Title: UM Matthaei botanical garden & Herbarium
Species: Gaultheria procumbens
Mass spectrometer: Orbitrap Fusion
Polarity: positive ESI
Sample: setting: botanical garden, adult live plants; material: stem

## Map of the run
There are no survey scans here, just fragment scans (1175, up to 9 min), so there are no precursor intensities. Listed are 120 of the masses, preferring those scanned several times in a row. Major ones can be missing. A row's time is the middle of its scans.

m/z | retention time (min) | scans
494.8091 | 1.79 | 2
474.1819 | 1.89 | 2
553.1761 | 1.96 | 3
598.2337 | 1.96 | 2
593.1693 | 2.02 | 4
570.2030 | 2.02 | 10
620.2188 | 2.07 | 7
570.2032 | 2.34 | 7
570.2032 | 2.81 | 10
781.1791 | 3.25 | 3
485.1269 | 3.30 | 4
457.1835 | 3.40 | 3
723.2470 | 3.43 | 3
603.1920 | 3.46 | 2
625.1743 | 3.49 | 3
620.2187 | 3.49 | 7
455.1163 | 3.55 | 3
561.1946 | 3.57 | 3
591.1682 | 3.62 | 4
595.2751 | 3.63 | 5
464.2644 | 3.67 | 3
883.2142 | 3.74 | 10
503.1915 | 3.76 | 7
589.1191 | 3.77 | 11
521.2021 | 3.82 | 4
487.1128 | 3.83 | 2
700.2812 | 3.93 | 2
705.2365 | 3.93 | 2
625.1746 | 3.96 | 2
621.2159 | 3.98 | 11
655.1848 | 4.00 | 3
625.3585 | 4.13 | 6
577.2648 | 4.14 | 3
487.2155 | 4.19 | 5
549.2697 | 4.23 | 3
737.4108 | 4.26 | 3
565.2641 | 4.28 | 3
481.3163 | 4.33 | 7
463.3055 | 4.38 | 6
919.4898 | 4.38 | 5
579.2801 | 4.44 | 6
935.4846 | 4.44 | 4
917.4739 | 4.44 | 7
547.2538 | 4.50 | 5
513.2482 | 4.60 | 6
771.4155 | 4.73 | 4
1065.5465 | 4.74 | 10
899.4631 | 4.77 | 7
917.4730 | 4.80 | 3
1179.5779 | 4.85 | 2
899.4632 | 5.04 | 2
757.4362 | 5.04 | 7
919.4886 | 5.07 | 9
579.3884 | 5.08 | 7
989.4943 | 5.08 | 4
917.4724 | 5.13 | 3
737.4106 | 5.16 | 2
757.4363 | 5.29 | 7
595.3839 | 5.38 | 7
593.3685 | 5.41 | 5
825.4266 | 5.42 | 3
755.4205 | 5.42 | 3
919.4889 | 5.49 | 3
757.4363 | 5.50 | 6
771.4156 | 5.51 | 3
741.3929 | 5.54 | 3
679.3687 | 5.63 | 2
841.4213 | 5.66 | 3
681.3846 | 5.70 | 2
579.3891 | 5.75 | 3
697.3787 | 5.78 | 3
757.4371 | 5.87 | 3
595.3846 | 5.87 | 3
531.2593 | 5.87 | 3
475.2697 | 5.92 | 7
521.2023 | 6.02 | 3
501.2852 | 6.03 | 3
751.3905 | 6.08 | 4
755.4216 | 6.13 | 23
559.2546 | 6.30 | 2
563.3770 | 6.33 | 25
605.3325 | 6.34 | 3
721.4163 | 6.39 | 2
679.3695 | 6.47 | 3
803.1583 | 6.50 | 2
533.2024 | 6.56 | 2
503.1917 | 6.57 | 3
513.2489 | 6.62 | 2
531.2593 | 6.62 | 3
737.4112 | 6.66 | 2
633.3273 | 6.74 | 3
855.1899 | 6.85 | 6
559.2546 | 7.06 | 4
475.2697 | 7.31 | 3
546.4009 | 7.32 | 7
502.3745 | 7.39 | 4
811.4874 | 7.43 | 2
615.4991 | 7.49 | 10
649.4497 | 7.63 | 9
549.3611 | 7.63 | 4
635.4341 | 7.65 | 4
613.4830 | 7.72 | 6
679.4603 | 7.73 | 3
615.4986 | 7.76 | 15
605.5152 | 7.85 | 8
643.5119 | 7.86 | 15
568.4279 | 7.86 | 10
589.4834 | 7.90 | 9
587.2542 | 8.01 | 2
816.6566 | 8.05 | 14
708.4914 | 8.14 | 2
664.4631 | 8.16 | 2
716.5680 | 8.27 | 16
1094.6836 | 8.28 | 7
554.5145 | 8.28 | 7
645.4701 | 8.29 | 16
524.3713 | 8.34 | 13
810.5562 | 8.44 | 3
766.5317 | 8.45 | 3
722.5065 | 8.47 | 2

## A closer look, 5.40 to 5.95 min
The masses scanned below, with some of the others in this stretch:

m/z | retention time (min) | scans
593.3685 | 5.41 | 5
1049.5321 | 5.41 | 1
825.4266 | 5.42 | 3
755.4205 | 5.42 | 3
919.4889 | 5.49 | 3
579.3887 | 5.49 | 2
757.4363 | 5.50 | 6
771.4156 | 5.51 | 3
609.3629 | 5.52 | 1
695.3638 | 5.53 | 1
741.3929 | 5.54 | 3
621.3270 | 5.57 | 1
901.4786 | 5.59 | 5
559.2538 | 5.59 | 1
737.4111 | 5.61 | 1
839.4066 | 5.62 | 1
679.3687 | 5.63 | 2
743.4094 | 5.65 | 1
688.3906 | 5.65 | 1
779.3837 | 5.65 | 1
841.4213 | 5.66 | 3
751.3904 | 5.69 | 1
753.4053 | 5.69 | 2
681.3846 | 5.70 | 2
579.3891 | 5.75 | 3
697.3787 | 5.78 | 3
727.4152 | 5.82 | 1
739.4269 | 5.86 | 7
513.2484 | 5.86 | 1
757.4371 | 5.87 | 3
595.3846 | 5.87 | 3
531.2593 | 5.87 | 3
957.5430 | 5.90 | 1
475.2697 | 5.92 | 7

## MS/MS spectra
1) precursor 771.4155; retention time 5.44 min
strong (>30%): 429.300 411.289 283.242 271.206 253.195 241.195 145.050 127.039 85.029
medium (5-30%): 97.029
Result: Likely formula C39H62O15 ([M+H]+, ion C39H63O15+). Likely class: Steroids and steroid derivatives.
Peak assignments: 85.029 C4H5O2+; 97.029 C5H5O2+; 127.039 C6H7O3+; 145.050 C6H9O4+; 241.195 C18H25+; 253.195 C19H25+; 271.206 C19H27O+; 283.242 C21H31+; 411.289 C27H39O3+; 429.300 C27H41O4+

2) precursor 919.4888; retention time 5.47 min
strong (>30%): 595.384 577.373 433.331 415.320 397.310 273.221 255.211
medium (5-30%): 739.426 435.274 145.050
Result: Likely formula C45H74O19 ([M+H]+, ion C45H75O19+). Likely class: Steroids and steroid derivatives.
Peak assignments: 145.050 C6H9O4+; 255.211 C19H27+; 273.221 C19H29O+; 397.310 C27H41O2+; 415.320 C27H43O3+; 433.331 C27H45O4+; 435.274 C25H39O6+; 577.373 C33H53O8+; 595.384 C33H55O9+; 739.426 C39H63O13+

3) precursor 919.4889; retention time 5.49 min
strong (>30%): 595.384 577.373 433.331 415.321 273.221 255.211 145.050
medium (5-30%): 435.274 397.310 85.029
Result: Likely formula C45H74O19 ([M+H]+, ion C45H75O19+). Likely class: Steroids and steroid derivatives.
Peak assignments: 85.029 C4H5O2+; 145.050 C6H9O4+; 255.211 C19H27+; 273.221 C19H29O+; 397.310 C27H41O2+; 415.321 C27H43O3+; 433.331 C27H45O4+; 435.274 C25H39O6+; 577.373 C33H53O8+; 595.384 C33H55O9+

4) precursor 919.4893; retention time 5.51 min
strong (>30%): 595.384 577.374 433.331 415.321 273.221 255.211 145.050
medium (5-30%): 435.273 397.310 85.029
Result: Likely formula C45H74O19 ([M+H]+, ion C45H75O19+). Likely class: Steroids and steroid derivatives.
Peak assignments: 85.029 C4H5O2+; 145.050 C6H9O4+; 255.211 C19H27+; 273.221 C19H29O+; 397.310 C27H41O2+; 415.321 C27H43O3+; 433.331 C27H45O4+; 435.273 C25H39O6+; 577.374 C33H53O8+; 595.384 C33H55O9+

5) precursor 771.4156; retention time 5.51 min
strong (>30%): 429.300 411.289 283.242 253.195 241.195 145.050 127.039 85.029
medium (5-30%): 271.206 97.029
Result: Likely formula C39H62O15 ([M+H]+, ion C39H63O15+). Likely class: Steroids and steroid derivatives.
Peak assignments: 85.029 C4H5O2+; 97.029 C5H5O2+; 127.039 C6H7O3+; 145.050 C6H9O4+; 241.195 C18H25+; 253.195 C19H25+; 271.206 C19H27O+; 283.242 C21H31+; 411.289 C27H39O3+; 429.300 C27H41O4+

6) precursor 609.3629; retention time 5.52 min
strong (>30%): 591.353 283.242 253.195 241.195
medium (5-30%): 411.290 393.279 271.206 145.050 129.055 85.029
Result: Likely formula C33H52O10 ([M+H]+, ion C33H53O10+).
Peak assignments: 85.029 C4H5O2+; 129.055 C6H9O3+; 145.050 C6H9O4+; 241.195 C18H25+; 253.195 C19H25+; 271.206 C19H27O+; 283.242 C21H31+; 411.290 C27H39O3+; 591.353 C33H51O9+ (H2O lost)

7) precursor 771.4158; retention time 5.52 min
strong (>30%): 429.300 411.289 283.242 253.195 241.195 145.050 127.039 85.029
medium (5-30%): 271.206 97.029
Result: Likely formula C39H62O15 ([M+H]+, ion C39H63O15+). Likely class: Steroids and steroid derivatives.
Peak assignments: 85.029 C4H5O2+; 97.029 C5H5O2+; 127.039 C6H7O3+; 145.050 C6H9O4+; 241.195 C18H25+; 253.195 C19H25+; 271.206 C19H27O+; 283.242 C21H31+; 411.289 C27H39O3+; 429.300 C27H41O4+

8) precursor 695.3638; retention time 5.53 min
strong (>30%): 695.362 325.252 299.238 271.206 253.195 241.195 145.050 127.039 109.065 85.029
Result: Best ion formula, uncertain: C36H55O13+.
Peak assignments: 85.029 C4H5O2+; 109.065 C7H9O+; 127.039 C6H7O3+; 145.050 C6H9O4+; 241.195 C18H25+; 253.195 C19H25+; 271.206 C19H27O+; 299.238 C21H31O+; 325.252 C23H33O+; 695.362 C36H55O13+ precursor

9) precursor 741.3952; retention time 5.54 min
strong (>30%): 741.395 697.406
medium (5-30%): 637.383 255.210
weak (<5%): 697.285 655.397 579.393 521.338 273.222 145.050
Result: Tentative formulas, best first: C40H57N2O11+, score 0.09. Mass differences fit CO2 to 697.406.

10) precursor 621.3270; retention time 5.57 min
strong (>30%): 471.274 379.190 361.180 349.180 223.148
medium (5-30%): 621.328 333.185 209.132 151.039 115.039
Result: Best ion formula, uncertain: C33H49O11+.
Peak assignments: 115.039 C5H7O3+; 151.039 C8H7O3+; 209.132 C16H17+; 223.148 C17H19+; 333.185 C23H25O2+; 471.274 C28H39O6+; 621.328 C33H49O11+ precursor

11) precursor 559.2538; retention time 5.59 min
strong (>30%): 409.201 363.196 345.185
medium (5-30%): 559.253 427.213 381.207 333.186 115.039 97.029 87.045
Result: Best ion formula, uncertain: C30H39O10+.
Peak assignments: 87.045 C4H7O2+; 97.029 C5H5O2+; 115.039 C5H7O3+; 333.186 C23H25O2+; 345.185 C24H25O2+; 363.196 C24H27O3+; 381.207 C24H29O4+; 409.201 C25H29O5+; 427.213 C25H31O6+; 559.253 C30H39O10+ precursor

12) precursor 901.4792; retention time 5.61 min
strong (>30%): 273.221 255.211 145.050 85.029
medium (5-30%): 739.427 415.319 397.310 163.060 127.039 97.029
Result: [M+H-H2O]+ of C45H74O19; a weak lead is C=C(CCC1(O)OC2CC3C4CCC5CC(OC6OC(CO)C(O)C(O)C6OC6OC(CO)C(O)C(O)C6O)CCC5(C)C4CCC3(C)C2C1C)COC1OC(CO)C(O)C(O)C1O or something close to it. Likely class: Steroids and steroid derivatives.
Peak assignments: 85.029 C4H5O2+; 97.029 C5H5O2+; 127.039 C6H7O3+; 145.050 C6H9O4+; 163.060 C6H11O5+; 255.211 C19H27+; 273.221 C19H29O+; 397.310 C27H41O2+; 415.319 C27H43O3+; 739.427 C39H63O13+

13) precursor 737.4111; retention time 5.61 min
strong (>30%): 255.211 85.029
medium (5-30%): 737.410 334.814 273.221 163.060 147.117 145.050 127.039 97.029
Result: Composition C39H61O13+; not identified further. Likely class: Steroids and steroid derivatives.
Peak assignments: 85.029 C4H5O2+; 97.029 C5H5O2+; 127.039 C6H7O3+; 145.050 C6H9O4+; 147.117 C11H15+; 163.060 C6H11O5+; 255.211 C19H27+; 273.221 C19H29O+; 737.410 C39H61O13+ precursor

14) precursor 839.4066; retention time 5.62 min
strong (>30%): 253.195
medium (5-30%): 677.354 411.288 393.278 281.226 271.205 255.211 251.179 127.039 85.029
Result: Best ion formula, uncertain: C40H64NaO17+. Another ion of the same compound would help confirm this.
Peak assignments: 85.029 C4H5O2+; 127.039 C6H7O3+; 251.179 C19H23+; 253.195 C19H25+; 255.211 C19H27+; 271.205 C19H27O+; 281.226 C21H29+

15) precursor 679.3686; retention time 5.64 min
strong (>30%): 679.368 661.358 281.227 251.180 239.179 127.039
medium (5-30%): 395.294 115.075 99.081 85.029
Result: Composition C36H55O12+; not identified further.
Peak assignments: 85.029 C4H5O2+; 99.081 C6H11O+; 115.075 C6H11O2+; 127.039 C6H7O3+; 239.179 C18H23+; 251.180 C19H23+; 281.227 C21H29+; 395.294 C27H39O2+; 661.358 C36H53O11+ (H2O lost); 679.368 C36H55O12+ precursor

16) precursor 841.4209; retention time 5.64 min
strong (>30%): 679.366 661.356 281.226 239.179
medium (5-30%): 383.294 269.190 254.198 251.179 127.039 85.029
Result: Best ion formula, uncertain: C42H65O17+.
Peak assignments: 85.029 C4H5O2+; 127.039 C6H7O3+; 239.179 C18H23+; 251.179 C19H23+; 269.190 C19H25O+; 281.226 C21H29+; 383.294 C26H39O2+; 661.356 C36H53O11+; 679.366 C36H55O12+

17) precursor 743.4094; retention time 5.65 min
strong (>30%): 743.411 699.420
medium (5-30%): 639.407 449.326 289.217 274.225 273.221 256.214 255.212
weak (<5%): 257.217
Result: Mass differences fit CO2 to 699.420.

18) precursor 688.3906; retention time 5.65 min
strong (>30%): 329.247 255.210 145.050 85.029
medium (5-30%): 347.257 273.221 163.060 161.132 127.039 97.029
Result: Likely formula C34H54O13 ([M+NH4]+, ion C34H58NO13+).
Candidates for C34H54O13 [M+NH4]+, with the chance of each: CC1C(=O)OC2CC3C4CCC5CC(OC6OC(CO)C(O)C(O)C6OC6OC(CO)C(O)C(O)C6O)CCC5(C)C4CCC3(C)C21 (45%); CC1(C)C(OC2OC(CO)C(O)C(O)C2OC2OC(CO)C(O)C(O)C2O)C(=O)CC2(C)C1CC(O)C1(C)C2CCC2C=CCC21C (4%); other (51%)
Peak assignments: 85.029 C4H5O2+; 97.029 C5H5O2+; 127.039 C6H7O3+; 145.050 C6H9O4+; 161.132 C12H17+; 163.060 C6H11O5+; 255.210 C19H27+; 273.221 C19H29O+; 329.247 C22H33O2+; 347.257 C22H35O3+

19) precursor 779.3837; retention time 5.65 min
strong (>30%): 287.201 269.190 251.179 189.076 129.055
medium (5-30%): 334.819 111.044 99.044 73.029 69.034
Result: Best ion formula, uncertain: C40H59O15+.
Peak assignments: 69.034 C4H5O+; 73.029 C3H5O2+; 99.044 C5H7O2+; 111.044 C6H7O2+; 129.055 C6H9O3+; 189.076 C8H13O5+; 251.179 C19H23+; 269.190 C19H25O+; 287.201 C19H27O2+

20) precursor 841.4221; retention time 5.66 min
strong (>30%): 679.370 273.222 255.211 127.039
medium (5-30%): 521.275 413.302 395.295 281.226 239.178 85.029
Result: Likely formula C42H64O17 ([M+H]+, ion C42H65O17+). Likely class: Steroids and steroid derivatives.
Peak assignments: 85.029 C4H5O2+; 127.039 C6H7O3+; 239.178 C18H23+; 255.211 C19H27+; 273.222 C19H29O+; 281.226 C21H29+; 395.295 C27H39O2+; 521.275 C28H41O9+; 679.370 C36H55O12+

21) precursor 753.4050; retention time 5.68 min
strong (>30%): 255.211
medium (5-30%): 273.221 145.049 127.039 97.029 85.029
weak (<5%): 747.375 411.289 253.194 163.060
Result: Best ion formula, uncertain: C39H61O14+.
Peak assignments: 85.029 C4H5O2+; 97.029 C5H5O2+; 127.039 C6H7O3+; 145.049 C6H9O4+; 255.211 C19H27+; 273.221 C19H29O+

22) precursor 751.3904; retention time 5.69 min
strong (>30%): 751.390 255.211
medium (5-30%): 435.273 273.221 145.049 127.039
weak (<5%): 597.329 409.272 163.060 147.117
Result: Best ion formula, uncertain: C39H59O14+.
Peak assignments: 127.039 C6H7O3+; 145.049 C6H9O4+; 147.117 C11H15+; 255.211 C19H27+; 273.221 C19H29O+; 409.272 C27H37O3+; 435.273 C25H39O6+; 597.329 C31H49O11+; 751.390 C39H59O14+ precursor

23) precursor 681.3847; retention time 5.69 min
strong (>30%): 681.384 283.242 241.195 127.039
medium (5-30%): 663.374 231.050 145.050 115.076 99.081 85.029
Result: Likely formula C36H56O12 ([M+H]+, ion C36H57O12+).
Peak assignments: 85.029 C4H5O2+; 99.081 C6H11O+; 115.076 C6H11O2+; 127.039 C6H7O3+; 145.050 C6H9O4+; 231.050 C9H11O7+; 241.195 C18H25+; 283.242 C21H31+; 663.374 C36H55O11+ (H2O lost); 681.384 C36H57O12+ precursor

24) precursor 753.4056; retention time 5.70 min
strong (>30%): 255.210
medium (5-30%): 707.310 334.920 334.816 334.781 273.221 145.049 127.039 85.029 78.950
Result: Best ion formula, uncertain: C39H61O14+. Likely class: Steroids and steroid derivatives.
Peak assignments: 85.029 C4H5O2+; 127.039 C6H7O3+; 145.049 C6H9O4+; 255.210 C19H27+; 273.221 C19H29O+

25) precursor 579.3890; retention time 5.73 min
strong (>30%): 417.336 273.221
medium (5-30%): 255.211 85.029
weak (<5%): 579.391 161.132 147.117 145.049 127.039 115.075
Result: Likely Timosaponin a1, CC1CCC2(OC1)OC1CC3C4CCC5CC(OC6OC(CO)C(O)C(O)C6O)CCC5(C)C4CCC3(C)C1C2C or a close isomer (C33H54O8, [M+H]+).
Candidates, with the chance of each: Timosaponin a1, CC1CCC2(OC1)OC1CC3C4CCC5CC(OC6OC(CO)C(O)C(O)C6O)CCC5(C)C4CCC3(C)C1C2C as [M+H]+ (50%); Asparagoside B, CC(CCC1(O)OC2CC3C4CCC5CC(O)CCC5(C)C4CCC3(C)C2C1C)COC1OC(CO)C(O)C(O)C1O as [M+H-H2O]+ (5%); CC1CCC2(OC1)OC1CC3C4CCC5CC(OC(O)C(O)=C(O)C(O)CCO)CCC5(C)C4CCC3(C)C1C2C as [M+H]+ (3%); other (42%)
Peak assignments: 85.029 C4H5O2+; 161.132 C12H17+; 255.211 C19H27+; 273.221 C19H29O+; 417.336 C27H45O3+; 579.391 C33H55O8+ precursor

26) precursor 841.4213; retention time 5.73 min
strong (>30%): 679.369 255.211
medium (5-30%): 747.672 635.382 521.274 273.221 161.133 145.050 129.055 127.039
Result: Likely formula C42H64O17 ([M+H]+, ion C42H65O17+). This scan alone may not settle the call.
Peak assignments: 127.039 C6H7O3+; 129.055 C6H9O3+; 145.050 C6H9O4+; 161.133 C12H17+; 255.211 C19H27+; 273.221 C19H29O+; 521.274 C28H41O9+; 679.369 C36H55O12+

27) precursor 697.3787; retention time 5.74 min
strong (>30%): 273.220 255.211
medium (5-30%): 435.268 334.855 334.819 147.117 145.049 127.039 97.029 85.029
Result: Best ion formula, uncertain: C36H57O13+.
Peak assignments: 85.029 C4H5O2+; 97.029 C5H5O2+; 127.039 C6H7O3+; 145.049 C6H9O4+; 147.117 C11H15+; 255.211 C19H27+; 273.220 C19H29O+

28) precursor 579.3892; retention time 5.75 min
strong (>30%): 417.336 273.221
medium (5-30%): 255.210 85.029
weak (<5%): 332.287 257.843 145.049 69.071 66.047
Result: Likely Timosaponin a1, CC1CCC2(OC1)OC1CC3C4CCC5CC(OC6OC(CO)C(O)C(O)C6O)CCC5(C)C4CCC3(C)C1C2C or a close isomer (C33H54O8, [M+H]+).
Candidates, with the chance of each: Timosaponin a1, CC1CCC2(OC1)OC1CC3C4CCC5CC(OC6OC(CO)C(O)C(O)C6O)CCC5(C)C4CCC3(C)C1C2C as [M+H]+ (48%); Asparagoside B, CC(CCC1(O)OC2CC3C4CCC5CC(O)CCC5(C)C4CCC3(C)C2C1C)COC1OC(CO)C(O)C(O)C1O as [M+H-H2O]+ (5%); CC1CCC2(OC1)OC1CC3C4CCC5CC(OC(O)C(O)=C(O)C(O)CCO)CCC5(C)C4CCC3(C)C1C2C as [M+H]+ (3%); other (44%)
Peak assignments: 69.071 C5H9+; 85.029 C4H5O2+; 145.049 C6H9O4+; 255.210 C19H27+; 273.221 C19H29O+; 417.336 C27H45O3+

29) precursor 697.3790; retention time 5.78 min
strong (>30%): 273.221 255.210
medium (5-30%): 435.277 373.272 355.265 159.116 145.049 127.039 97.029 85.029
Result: Best ion formula, uncertain: C36H57O13+.
Peak assignments: 85.029 C4H5O2+; 97.029 C5H5O2+; 127.039 C6H7O3+; 145.049 C6H9O4+; 159.116 C12H15+; 255.210 C19H27+; 273.221 C19H29O+; 355.265 C24H35O2+; 373.272 C24H37O3+

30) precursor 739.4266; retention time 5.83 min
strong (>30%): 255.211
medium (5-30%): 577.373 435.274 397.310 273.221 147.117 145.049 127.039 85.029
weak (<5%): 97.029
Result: Composition C39H63O13+; not identified further. Likely class: Steroids and steroid derivatives.
Peak assignments: 85.029 C4H5O2+; 127.039 C6H7O3+; 145.049 C6H9O4+; 147.117 C11H15+; 255.211 C19H27+; 273.221 C19H29O+; 397.310 C27H41O2+; 435.274 C25H39O6+; 577.373 C33H53O8+

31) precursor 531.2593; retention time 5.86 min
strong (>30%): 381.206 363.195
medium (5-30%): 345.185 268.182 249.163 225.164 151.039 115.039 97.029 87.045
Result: Composition C29H39O9+; not identified further. Likely class: Steroids and steroid derivatives.
Peak assignments: 87.045 C4H7O2+; 97.029 C5H5O2+; 115.039 C5H7O3+; 151.039 C8H7O3+; 225.164 C17H21+; 249.163 C19H21+; 268.182 C19H24O+•; 363.195 C24H27O3+; 381.206 C24H29O4+

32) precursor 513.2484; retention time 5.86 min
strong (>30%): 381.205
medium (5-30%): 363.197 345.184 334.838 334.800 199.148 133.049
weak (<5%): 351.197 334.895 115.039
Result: Composition C29H37O8+; not identified further.
Peak assignments: 115.039 C5H7O3+; 133.049 C5H9O4+; 199.148 C15H19+; 345.184 C24H25O2+; 351.197 C23H27O3+; 363.197 C24H27O3+; 381.205 C24H29O4+

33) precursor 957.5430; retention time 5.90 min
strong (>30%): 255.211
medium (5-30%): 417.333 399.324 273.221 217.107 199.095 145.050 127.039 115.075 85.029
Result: Low-mass fragments fit 127.039 C6H7O3+, 115.075 C6H11O2+, 85.029 C4H5O2+.

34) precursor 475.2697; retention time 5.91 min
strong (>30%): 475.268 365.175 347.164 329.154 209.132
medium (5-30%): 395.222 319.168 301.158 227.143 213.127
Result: Best ion formula, uncertain: C27H39O7+.

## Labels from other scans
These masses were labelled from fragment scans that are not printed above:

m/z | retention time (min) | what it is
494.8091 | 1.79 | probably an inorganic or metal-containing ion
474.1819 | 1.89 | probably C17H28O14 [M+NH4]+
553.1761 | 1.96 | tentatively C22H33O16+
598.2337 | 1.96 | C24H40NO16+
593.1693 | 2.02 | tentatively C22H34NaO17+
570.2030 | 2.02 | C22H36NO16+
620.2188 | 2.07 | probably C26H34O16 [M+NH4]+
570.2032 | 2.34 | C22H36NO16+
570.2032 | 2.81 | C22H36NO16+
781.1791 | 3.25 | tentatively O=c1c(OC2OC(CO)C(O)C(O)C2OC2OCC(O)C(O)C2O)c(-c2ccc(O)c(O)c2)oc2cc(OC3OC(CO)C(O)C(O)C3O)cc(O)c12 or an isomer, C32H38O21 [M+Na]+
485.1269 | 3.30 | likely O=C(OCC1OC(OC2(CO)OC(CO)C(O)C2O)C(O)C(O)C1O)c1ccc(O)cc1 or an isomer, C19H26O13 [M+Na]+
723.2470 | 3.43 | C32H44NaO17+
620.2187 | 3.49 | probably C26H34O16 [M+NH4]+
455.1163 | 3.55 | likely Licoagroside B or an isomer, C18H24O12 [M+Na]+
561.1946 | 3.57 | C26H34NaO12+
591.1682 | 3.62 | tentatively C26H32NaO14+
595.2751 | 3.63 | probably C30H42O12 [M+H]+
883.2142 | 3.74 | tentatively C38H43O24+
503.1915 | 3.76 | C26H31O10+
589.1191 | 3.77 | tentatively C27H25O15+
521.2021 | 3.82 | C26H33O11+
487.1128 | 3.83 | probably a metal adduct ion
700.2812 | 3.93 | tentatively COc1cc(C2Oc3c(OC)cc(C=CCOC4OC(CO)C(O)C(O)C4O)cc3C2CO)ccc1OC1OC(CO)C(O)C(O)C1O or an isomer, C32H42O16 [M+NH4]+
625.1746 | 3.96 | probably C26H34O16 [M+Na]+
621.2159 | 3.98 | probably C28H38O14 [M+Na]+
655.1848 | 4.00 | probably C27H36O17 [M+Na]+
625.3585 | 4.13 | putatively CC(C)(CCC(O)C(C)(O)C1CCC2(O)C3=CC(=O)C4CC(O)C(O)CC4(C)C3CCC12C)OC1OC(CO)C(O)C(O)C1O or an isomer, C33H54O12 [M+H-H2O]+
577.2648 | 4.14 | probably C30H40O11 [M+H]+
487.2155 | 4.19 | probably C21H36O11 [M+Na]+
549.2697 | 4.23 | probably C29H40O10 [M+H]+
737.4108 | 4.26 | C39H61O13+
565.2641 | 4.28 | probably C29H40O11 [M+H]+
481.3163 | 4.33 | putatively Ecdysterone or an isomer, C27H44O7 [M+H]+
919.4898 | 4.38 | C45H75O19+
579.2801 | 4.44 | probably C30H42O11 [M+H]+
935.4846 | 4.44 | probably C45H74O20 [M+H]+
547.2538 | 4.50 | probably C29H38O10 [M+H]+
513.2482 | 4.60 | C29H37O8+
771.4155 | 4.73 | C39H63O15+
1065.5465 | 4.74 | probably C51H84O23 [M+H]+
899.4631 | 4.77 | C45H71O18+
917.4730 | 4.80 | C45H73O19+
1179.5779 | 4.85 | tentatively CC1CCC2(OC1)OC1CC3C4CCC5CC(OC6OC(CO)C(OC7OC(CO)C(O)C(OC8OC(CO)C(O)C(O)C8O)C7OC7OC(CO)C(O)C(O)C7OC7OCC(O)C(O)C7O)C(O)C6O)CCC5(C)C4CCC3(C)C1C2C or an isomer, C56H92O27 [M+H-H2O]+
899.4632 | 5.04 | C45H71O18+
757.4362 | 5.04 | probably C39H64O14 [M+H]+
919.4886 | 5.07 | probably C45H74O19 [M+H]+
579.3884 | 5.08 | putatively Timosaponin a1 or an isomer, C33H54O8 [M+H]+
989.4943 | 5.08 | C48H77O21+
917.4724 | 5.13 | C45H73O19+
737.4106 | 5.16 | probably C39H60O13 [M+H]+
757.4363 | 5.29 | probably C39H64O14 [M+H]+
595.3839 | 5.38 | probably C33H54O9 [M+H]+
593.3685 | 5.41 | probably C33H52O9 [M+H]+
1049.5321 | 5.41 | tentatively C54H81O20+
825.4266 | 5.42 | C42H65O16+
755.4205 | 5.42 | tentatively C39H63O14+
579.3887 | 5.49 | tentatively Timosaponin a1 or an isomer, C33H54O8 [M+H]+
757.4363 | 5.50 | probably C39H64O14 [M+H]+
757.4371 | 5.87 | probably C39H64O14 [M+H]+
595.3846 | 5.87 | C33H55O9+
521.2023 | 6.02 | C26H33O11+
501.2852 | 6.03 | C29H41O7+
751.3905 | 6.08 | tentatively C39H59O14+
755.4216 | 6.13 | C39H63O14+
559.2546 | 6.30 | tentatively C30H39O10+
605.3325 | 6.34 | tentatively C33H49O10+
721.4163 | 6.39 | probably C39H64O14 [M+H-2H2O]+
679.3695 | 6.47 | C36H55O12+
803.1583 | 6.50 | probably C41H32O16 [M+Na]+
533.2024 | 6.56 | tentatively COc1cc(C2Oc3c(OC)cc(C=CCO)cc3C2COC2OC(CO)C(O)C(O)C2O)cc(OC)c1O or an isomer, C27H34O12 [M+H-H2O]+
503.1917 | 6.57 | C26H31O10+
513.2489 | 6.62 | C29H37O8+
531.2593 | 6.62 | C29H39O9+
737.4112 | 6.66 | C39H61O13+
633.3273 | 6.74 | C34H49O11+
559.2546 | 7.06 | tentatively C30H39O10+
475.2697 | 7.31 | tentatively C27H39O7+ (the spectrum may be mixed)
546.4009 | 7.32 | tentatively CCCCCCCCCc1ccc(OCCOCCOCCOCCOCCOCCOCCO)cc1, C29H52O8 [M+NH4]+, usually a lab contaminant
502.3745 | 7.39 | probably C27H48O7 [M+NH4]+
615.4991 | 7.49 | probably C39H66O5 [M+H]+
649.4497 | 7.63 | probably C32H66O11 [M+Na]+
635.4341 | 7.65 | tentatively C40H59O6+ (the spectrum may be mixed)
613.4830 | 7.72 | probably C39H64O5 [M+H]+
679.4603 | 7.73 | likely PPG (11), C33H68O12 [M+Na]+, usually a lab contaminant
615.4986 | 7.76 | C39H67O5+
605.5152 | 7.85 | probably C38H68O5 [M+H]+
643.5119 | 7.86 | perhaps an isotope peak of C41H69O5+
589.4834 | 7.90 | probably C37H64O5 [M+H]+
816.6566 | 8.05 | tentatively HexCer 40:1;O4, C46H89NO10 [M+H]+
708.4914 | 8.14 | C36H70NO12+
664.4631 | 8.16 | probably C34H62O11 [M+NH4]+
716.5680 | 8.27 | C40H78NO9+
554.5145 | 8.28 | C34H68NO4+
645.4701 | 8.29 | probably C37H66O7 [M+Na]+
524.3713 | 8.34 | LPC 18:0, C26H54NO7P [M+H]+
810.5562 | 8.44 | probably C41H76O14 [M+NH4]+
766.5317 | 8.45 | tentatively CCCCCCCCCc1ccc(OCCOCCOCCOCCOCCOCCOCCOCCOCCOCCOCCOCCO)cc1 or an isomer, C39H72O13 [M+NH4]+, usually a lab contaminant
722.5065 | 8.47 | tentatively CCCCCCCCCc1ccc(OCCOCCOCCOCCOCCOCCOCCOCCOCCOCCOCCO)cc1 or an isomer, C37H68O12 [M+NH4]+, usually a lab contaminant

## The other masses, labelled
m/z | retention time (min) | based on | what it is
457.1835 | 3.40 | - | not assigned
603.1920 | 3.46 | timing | probably [M+H]+ of the molecule that gives 620.2187 (C26H34O16)
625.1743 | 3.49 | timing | probably [M+Na]+ of the molecule that gives 620.2187 (C26H34O16)
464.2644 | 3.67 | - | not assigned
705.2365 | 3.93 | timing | probably [M+Na]+ of the molecule that gives 700.2812 (C32H42O16)
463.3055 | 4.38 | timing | probably [M+H-H2O]+ of the molecule that gives 481.3163 (putatively Ecdysterone or an isomer)
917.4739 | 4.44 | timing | probably [M+H-H2O]+ of the molecule that gives 935.4846 (C45H74O20)
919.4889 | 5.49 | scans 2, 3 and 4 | probably C45H74O19 [M+H]+
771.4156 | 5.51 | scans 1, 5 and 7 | probably C39H62O15 [M+H]+
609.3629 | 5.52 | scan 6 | probably C33H52O10 [M+H]+
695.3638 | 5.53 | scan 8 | tentatively C36H55O13+
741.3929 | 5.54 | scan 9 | not assigned
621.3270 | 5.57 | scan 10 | tentatively C33H49O11+
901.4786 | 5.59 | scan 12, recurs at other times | tentatively C=C(CCC1(O)OC2CC3C4CCC5CC(OC6OC(CO)C(O)C(O)C6OC6OC(CO)C(O)C(O)C6O)CCC5(C)C4CCC3(C)C2C1C)COC1OC(CO)C(O)C(O)C1O or an isomer, C45H74O19 [M+H-H2O]+ (perhaps background, or a peak's tail)
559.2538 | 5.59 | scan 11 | tentatively C30H39O10+
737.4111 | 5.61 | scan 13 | C39H61O13+
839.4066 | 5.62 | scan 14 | tentatively C40H64NaO17+
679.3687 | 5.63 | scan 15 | C36H55O12+
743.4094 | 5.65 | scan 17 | not assigned
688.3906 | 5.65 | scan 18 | probably C34H54O13 [M+NH4]+
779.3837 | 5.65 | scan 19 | tentatively C40H59O15+
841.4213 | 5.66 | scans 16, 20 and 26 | probably C42H64O17 [M+H]+
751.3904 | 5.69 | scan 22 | tentatively C39H59O14+
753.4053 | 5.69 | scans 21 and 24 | tentatively C39H61O14+
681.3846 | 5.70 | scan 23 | probably C36H56O12 [M+H]+
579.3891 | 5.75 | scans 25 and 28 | likely Timosaponin a1 or an isomer, C33H54O8 [M+H]+
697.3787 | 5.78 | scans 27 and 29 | tentatively C36H57O13+
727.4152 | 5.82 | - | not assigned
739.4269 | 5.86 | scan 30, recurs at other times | C39H63O13+ (perhaps background, or a peak's tail)
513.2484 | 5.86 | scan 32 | C29H37O8+
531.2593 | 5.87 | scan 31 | C29H39O9+
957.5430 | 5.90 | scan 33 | not assigned
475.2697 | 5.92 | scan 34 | tentatively C27H39O7+
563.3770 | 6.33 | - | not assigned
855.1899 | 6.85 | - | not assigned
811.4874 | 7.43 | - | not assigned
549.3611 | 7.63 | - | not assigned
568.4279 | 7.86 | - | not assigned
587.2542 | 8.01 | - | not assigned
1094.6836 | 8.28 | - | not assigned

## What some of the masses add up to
- At 3.49 min, 3 masses probably come from one molecule, C26H34O16: 620.2187 [M+NH4]+, 603.1920 [M+H]+ and 625.1743 [M+Na]+.
- At 3.93 min, 2 masses probably come from one molecule, tentatively COc1cc(C2Oc3c(OC)cc(C=CCOC4OC(CO)C(O)C(O)C4O)cc3C2CO)ccc1OC1OC(CO)C(O)C(O)C1O or an isomer (C32H42O16): 700.2812 [M+NH4]+ and 705.2365 [M+Na]+.
- At 4.33 min, 2 masses probably come from one molecule, putatively Ecdysterone or an isomer (C27H44O7): 481.3163 [M+H]+ and 463.3055 [M+H-H2O]+.
- At 4.44 min, 2 masses probably come from one molecule, C45H74O20: 935.4846 [M+H]+ and 917.4739 [M+H-H2O]+.